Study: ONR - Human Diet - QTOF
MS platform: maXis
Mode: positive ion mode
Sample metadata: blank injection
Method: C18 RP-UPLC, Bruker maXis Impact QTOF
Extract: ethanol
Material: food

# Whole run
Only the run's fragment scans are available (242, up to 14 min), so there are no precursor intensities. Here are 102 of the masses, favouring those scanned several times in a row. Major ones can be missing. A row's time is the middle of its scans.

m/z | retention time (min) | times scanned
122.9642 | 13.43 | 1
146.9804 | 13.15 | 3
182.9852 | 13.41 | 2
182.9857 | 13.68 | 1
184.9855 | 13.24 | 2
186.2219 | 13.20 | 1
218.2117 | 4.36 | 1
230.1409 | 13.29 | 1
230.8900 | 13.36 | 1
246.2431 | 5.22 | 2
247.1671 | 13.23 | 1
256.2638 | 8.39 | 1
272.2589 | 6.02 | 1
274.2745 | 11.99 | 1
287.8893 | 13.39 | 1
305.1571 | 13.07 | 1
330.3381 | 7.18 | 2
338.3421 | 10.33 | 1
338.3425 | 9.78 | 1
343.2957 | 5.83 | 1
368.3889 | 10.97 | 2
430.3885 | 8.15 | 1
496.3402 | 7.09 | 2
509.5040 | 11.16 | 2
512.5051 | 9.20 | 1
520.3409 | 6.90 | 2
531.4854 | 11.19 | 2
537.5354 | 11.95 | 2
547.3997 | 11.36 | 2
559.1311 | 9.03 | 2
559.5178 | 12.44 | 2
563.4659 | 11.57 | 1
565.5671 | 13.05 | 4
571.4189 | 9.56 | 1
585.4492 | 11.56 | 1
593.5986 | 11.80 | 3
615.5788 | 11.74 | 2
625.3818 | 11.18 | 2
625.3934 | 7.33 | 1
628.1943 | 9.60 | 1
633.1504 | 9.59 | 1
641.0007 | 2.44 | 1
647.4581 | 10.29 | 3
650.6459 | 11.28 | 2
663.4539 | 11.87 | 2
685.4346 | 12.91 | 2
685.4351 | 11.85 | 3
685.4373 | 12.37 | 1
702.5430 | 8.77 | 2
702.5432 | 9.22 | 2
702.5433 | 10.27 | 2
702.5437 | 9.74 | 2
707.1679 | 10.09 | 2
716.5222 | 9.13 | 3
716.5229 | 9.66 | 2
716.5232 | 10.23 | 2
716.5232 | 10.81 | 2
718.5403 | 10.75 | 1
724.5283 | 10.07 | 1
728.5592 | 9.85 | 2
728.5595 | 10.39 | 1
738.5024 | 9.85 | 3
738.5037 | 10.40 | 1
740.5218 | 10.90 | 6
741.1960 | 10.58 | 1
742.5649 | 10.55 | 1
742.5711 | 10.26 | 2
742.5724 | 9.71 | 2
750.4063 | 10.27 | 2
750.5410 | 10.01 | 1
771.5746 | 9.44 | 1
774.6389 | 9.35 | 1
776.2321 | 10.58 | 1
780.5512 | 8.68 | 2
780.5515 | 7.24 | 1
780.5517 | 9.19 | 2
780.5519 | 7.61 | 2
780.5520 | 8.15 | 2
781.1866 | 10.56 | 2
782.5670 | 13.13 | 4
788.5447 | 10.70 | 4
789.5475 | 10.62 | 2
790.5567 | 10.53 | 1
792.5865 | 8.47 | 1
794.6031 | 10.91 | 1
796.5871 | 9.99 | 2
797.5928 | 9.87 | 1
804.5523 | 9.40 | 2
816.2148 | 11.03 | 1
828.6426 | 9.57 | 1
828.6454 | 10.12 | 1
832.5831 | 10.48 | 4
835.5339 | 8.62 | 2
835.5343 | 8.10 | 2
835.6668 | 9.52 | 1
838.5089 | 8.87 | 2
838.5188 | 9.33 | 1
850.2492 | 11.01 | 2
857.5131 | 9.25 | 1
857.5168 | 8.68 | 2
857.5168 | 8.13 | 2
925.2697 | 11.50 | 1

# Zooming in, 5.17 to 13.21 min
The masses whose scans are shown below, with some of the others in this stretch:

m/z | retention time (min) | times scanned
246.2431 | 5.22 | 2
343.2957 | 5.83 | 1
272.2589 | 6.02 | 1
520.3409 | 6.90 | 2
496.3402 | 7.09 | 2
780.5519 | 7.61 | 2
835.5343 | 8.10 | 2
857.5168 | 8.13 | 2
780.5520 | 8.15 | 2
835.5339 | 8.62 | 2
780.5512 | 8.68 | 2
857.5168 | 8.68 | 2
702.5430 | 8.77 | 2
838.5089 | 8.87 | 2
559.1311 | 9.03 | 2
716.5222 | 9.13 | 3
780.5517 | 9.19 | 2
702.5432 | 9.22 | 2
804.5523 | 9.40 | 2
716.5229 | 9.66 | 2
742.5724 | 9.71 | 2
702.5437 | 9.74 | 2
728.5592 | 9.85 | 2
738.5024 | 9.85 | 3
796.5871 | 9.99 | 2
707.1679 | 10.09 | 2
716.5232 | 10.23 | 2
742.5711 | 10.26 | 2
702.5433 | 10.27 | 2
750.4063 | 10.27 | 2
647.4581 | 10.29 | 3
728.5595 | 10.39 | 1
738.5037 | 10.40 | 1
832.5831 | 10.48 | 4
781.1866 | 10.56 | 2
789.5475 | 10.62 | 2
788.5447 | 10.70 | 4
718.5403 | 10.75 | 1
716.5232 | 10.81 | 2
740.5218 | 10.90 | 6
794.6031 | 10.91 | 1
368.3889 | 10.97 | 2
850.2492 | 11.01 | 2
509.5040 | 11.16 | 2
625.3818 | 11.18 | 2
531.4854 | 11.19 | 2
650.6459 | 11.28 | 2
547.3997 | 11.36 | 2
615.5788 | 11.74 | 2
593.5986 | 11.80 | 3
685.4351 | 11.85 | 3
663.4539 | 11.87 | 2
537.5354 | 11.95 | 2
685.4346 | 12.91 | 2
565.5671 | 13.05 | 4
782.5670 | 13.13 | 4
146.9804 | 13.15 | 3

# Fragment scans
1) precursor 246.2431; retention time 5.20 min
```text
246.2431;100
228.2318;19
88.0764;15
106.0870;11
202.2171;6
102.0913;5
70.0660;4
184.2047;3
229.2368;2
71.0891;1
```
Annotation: The ion is C14H32NO2+. Class: Fatty Acyls.
Peaks:
246.2431 C14H32NO2+ precursor
228.2318 C14H30NO+ (loss of H2O)
202.2171 C12H28NO+ (loss of C2H4O)

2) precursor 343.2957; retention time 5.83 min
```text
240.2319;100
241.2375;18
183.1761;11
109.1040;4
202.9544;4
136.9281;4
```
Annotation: The ion is C19H39N2O3+.
Peaks:
240.2319 C15H30NO+

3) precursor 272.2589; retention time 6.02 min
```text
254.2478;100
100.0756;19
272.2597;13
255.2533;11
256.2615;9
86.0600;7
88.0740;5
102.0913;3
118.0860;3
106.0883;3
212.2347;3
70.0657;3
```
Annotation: C16H34NO2+; most likely C16H33NO2 as [M+H]+. No structure assigned.
Peaks:
272.2597 C16H34NO2+ precursor
254.2478 C16H32NO+ (loss of H2O)
100.0756 C5H10NO+
86.0600 C4H8NO+
Chance of each structure for C16H33NO2 [M+H]+:
CCCCCCCCCCCCN1CCOC(O)C1 (in silico) 11%
other 89%

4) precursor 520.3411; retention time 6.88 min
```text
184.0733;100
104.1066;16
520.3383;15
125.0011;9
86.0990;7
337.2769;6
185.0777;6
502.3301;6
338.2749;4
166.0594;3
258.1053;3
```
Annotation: Level 3: LPC 18:2 | C26H50NO7P | [M+H]+. Double-bond position and branching are not determined.
Peaks:
520.3383 C26H51NO7P+ precursor
502.3301 C26H49NO6P+ (loss of H2O)
104.1066 C5H14NO+

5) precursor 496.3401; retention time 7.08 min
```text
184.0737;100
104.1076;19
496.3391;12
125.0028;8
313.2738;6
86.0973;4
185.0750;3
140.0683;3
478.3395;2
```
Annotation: Fragments are those of a lysophosphatidylcholine. Mass fits LPC 16:0, C24H50NO7P, as [M+H]+.
Peaks:
496.3391 C24H51NO7P+ precursor
313.2738 C19H37O3+
104.1076 C5H14NO+

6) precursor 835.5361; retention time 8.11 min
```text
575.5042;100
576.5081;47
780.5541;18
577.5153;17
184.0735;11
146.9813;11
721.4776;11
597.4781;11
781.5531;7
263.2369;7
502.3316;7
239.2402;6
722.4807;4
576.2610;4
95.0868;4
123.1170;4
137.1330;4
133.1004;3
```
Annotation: Likely the lipid PI 34:2 (C43H79O13P, [M+H]+).
Peaks:
721.4776 C41H70O8P+
575.5042 C37H67O4+
263.2369 C18H31O+

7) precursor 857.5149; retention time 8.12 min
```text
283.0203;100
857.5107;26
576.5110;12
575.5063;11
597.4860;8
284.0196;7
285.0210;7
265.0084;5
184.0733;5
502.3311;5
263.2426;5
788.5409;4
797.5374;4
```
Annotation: Elutes with scan 6, and together they fit one molecule, C43H79O13P, as [M+H]+ there and [M+Na]+ here. So this ion is probably C43H79NaO13P+.
Peaks:
857.5107 C43H79NaO13P+ precursor
265.0084 C6H11NaO8P+

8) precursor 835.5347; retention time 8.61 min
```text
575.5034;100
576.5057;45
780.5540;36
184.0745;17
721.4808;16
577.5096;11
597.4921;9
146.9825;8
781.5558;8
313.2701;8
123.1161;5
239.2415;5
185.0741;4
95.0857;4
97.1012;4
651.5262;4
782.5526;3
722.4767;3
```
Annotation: Likely the lipid PI 34:2 (C43H79O13P, [M+H]+).
Peaks:
721.4808 C41H70O8P+
575.5034 C37H67O4+
123.1161 C9H15+

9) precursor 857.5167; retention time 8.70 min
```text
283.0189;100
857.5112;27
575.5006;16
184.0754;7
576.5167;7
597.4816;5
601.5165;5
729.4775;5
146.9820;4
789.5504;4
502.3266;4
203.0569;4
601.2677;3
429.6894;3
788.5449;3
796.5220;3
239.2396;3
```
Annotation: Appears at about the same time as scan 8, and the two masses fit one molecule, C43H79O13P, as [M+H]+ there and [M+Na]+ here. The ion is then C43H79NaO13P+.
Peaks:
857.5112 C43H79NaO13P+ precursor
601.5165 C37H70NaO4+
575.5006 C35H68NaO4+
283.0189 C6H13NaO9P+

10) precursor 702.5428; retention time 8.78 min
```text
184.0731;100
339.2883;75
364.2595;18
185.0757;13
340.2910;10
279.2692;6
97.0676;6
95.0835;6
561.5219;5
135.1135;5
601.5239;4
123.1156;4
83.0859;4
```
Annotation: The ion is C39H77NO7P+. Class: Glycerophospholipids.
Peaks:
364.2595 C22H36O4+•
339.2883 C21H39O3+
279.2692 C19H35O+

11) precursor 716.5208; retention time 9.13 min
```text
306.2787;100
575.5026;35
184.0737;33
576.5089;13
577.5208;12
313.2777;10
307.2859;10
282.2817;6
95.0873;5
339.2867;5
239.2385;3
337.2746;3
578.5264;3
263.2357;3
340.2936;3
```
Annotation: The ion is C39H75NO8P+. Class: Glycerophospholipids.
Peaks:
577.5208 C37H69O4+
575.5026 C37H67O4+
313.2777 C22H35N+•
306.2787 C20H36NO+

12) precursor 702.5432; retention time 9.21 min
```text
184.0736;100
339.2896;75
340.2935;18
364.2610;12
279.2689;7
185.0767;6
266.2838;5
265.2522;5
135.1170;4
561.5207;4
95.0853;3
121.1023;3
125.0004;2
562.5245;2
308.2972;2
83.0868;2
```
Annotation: The ion is C39H77NO7P+. Class: Glycerophospholipids.
Peaks:
364.2610 C18H39NO4P+
339.2896 C21H39O3+
279.2689 C19H35O+
266.2838 C18H36N+
265.2522 C18H33O+
135.1170 C10H15+

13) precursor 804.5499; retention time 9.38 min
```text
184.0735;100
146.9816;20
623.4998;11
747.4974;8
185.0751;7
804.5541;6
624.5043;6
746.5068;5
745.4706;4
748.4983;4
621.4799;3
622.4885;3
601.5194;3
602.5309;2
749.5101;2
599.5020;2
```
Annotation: [M+H]+ of PC 38:7, C46H78NO8P.
Peaks:
804.5541 C46H79NO8P+ precursor
747.4974 C43H72O8P+ (loss of C3H7N)
623.4998 C34H72O7P+

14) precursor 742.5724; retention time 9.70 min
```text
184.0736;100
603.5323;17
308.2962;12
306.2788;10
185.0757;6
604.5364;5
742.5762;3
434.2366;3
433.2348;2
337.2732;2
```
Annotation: Level 3: PC O-34:3 | C42H80NO7P | [M+H]+. Sum composition; the individual chains are not resolved.
Peaks:
742.5762 C42H81NO7P+ precursor
308.2962 C20H38NO+
306.2788 C20H36NO+

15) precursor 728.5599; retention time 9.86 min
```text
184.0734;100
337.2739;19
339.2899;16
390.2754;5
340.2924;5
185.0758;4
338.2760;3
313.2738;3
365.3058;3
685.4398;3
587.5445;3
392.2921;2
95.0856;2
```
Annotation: The ion is C41H79NO7P+.
Peaks:
390.2754 C20H41NO4P+
339.2899 C21H39O3+
337.2739 C21H37O3+

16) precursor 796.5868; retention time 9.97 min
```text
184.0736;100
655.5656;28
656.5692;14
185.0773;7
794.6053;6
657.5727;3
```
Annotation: The ion is C45H83NO8P+. Class: Glycerophospholipids.
Peaks:
655.5656 C43H75O4+

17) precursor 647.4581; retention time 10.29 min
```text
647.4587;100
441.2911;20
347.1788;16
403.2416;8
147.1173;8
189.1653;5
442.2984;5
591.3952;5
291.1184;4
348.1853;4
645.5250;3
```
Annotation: C42H64O3P+; most likely C42H63O3P as [M+H]+. No structure assigned.
Peaks:
647.4587 C42H64O3P+ precursor
591.3952 C38H56O3P+ (loss of C4H8)
403.2416 C24H36O3P+
348.1853 C20H29O3P+•
347.1788 C27H23+
147.1173 C11H15+
Chance of each structure for C42H63O3P [M+H]+:
Irgafos 168, CC(C)(C)c1ccc(OP(Oc2ccc(C(C)(C)C)cc2C(C)(C)C)Oc2ccc(C(C)(C)C)cc2C(C)(C)C)c(C(C)(C)C)c1 47%
tris(3,5-ditert-butylphenyl) phosphite, CC(C)(C)c1cc(OP(Oc2cc(C(C)(C)C)cc(C(C)(C)C)c2)Oc2cc(C(C)(C)C)cc(C(C)(C)C)c2)cc(C(C)(C)C)c1 3%
other 50%

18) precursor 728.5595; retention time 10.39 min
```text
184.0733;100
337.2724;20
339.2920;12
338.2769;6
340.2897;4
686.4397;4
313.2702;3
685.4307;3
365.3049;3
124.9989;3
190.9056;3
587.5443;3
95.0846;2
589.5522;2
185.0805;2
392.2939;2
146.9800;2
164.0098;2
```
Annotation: The ion is C41H79NO7P+.
Peaks:
339.2920 C24H37N+•

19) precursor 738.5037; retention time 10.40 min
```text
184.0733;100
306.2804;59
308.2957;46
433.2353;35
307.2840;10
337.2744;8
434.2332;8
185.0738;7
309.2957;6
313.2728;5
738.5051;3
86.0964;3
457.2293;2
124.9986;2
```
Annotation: Level 4: C41H73NO8P+.
Peaks:
738.5051 C41H73NO8P+ precursor
433.2353 C21H38O7P+
337.2744 C21H37O3+
313.2728 C19H37O3+
308.2957 C20H38NO+
306.2804 C20H36NO+

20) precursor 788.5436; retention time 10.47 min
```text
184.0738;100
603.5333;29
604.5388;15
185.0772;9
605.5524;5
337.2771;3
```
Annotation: C42H79NO10P+; most likely C42H78NO10P as [M+H]+. No structure assigned. Class: Glycerophospholipids.
Peaks:
605.5524 C39H73O4+
603.5333 C39H71O4+

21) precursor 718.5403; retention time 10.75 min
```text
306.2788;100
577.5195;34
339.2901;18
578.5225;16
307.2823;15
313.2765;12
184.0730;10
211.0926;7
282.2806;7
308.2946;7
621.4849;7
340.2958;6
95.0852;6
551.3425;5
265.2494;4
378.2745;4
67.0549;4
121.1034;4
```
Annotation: The ion is C39H77NO8P+.
Peaks:
621.4849 C34H70O7P+ (loss of C5H7NO)
577.5195 C37H69O4+
339.2901 C21H39O3+
313.2765 C22H35N+•
308.2946 C20H38NO+
306.2788 C20H36NO+
95.0852 C7H11+

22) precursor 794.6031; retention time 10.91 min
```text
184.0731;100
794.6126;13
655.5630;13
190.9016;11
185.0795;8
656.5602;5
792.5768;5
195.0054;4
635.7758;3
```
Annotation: Level 3: PC O-38:5 | C46H84NO7P | [M+H]+.
Peaks:
794.6126 C46H85NO7P+ precursor
656.5602 C42H74NO4+

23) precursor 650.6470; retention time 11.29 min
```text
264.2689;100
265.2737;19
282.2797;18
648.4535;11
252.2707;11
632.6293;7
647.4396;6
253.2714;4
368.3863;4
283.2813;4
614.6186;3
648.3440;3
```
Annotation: Level 3: Cer 18:1;O2/24:0 | C42H83NO3 | [M+H]+. Double-bond positions are not determined.
Peaks:
282.2797 C18H36NO+
264.2689 C18H34N+

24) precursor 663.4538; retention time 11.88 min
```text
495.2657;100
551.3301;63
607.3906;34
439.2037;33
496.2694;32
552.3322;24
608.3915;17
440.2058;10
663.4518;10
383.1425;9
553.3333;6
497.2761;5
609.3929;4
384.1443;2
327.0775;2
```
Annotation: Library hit: Tris(2,4-di-tert-butylphenyl)phosphate; C42H63O4P; [M+H]+; CC(C)(C)c1ccc(OP(=O)(Oc2ccc(C(C)(C)C)cc2C(C)(C)C)Oc2ccc(C(C)(C)C)cc2C(C)(C)C)c(C(C)(C)C)c1.
Peaks:
663.4518 C42H64O4P+ precursor
607.3906 C38H56O4P+ (loss of C4H8)
551.3301 C34H48O4P+
495.2657 C30H40O4P+
439.2037 C26H32O4P+
383.1425 C22H24O4P+
327.0775 C18H16O4P+

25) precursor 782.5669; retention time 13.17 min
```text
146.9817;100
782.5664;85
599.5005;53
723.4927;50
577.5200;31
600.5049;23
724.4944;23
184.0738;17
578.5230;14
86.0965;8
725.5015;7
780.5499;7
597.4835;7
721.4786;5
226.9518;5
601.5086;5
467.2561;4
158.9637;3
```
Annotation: C42H82NNaO8P+; most likely C42H82NO8P as [M+Na]+. No structure assigned. Class: Glycerophospholipids.
Peaks:
782.5664 C42H82NNaO8P+ precursor
723.4927 C39H73NaO8P+ (loss of C3H9N)
599.5005 C37H68NaO4+
577.5200 C37H69O4+
146.9817 C2H5NaO4P+
86.0965 C5H12N+

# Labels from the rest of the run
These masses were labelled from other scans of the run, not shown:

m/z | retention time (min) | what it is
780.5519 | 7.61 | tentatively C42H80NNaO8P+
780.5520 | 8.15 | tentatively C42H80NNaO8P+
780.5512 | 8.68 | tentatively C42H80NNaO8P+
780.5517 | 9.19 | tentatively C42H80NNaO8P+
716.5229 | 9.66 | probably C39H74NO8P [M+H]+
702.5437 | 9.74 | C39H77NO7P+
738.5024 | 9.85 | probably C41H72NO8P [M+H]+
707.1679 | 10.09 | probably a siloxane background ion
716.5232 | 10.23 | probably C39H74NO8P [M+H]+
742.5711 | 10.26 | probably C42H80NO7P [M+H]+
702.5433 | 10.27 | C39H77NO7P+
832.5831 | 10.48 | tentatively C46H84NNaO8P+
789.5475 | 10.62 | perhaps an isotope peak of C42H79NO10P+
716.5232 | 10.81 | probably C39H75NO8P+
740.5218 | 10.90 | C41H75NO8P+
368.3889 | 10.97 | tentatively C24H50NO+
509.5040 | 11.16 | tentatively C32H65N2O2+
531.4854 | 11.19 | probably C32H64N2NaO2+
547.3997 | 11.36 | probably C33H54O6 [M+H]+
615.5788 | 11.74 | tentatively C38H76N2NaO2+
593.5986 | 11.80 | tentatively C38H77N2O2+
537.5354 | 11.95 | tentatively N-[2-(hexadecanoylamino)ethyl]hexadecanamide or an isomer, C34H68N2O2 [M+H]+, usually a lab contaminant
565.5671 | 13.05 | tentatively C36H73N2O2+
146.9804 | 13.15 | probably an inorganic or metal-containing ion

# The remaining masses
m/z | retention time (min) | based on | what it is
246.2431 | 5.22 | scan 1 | C14H32NO2+
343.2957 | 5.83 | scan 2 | C19H39N2O3+
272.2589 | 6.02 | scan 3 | probably C16H33NO2 [M+H]+
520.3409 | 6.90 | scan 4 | LPC 18:2, C26H50NO7P [M+H]+
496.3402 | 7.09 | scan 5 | LPC 16:0, C24H50NO7P [M+H]+
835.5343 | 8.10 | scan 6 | likely PI 34:2, C43H79O13P [M+H]+
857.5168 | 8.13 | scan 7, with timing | probably [M+Na]+ of the molecule that gives 835.5343 (likely PI 34:2)
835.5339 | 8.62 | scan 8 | likely PI 34:2, C43H79O13P [M+H]+
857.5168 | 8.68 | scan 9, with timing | probably [M+Na]+ of the molecule that gives 835.5339 (likely PI 34:2)
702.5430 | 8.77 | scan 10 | C39H77NO7P+
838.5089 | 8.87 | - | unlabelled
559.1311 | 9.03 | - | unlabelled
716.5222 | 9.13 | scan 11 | C39H75NO8P+
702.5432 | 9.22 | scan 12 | C39H77NO7P+
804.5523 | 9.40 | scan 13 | PC 38:7, C46H78NO8P [M+H]+
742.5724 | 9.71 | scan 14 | PC O-34:3, C42H80NO7P [M+H]+
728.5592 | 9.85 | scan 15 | C41H79NO7P+
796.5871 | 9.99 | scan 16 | C45H83NO8P+
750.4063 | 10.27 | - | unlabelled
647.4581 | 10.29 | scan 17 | probably C42H63O3P [M+H]+
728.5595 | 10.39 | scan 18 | C41H79NO7P+
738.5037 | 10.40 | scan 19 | C41H73NO8P+
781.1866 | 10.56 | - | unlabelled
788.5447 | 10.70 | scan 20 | probably C42H78NO10P [M+H]+
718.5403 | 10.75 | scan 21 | C39H77NO8P+
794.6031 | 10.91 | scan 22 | PC O-38:5, C46H84NO7P [M+H]+
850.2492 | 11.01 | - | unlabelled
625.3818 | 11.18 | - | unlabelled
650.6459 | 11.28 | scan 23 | Cer 18:1;O2/24:0, C42H83NO3 [M+H]+
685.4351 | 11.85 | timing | probably [M+Na]+ of the molecule that gives 663.4539 (putatively Tris(2,4-di-tert-butylphenyl)phosphate), usually a lab contaminant
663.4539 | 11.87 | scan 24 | putatively Tris(2,4-di-tert-butylphenyl)phosphate, C42H63O4P [M+H]+, usually a lab contaminant
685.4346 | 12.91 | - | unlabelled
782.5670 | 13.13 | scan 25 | probably C42H82NO8P [M+Na]+

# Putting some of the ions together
- At 8.10 min, 2 masses probably come from one molecule, likely PI 34:2 (C43H79O13P): 835.5343 [M+H]+ and 857.5168 [M+Na]+.
- At 8.62 min, 2 masses probably come from one molecule, likely PI 34:2 (C43H79O13P): 835.5339 [M+H]+ and 857.5168 [M+Na]+.
- At 11.87 min, 2 masses probably come from one molecule, putatively Tris(2,4-di-tert-butylphenyl)phosphate (C42H63O4P), usually a lab contaminant: 663.4539 [M+H]+ and 685.4351 [M+Na]+.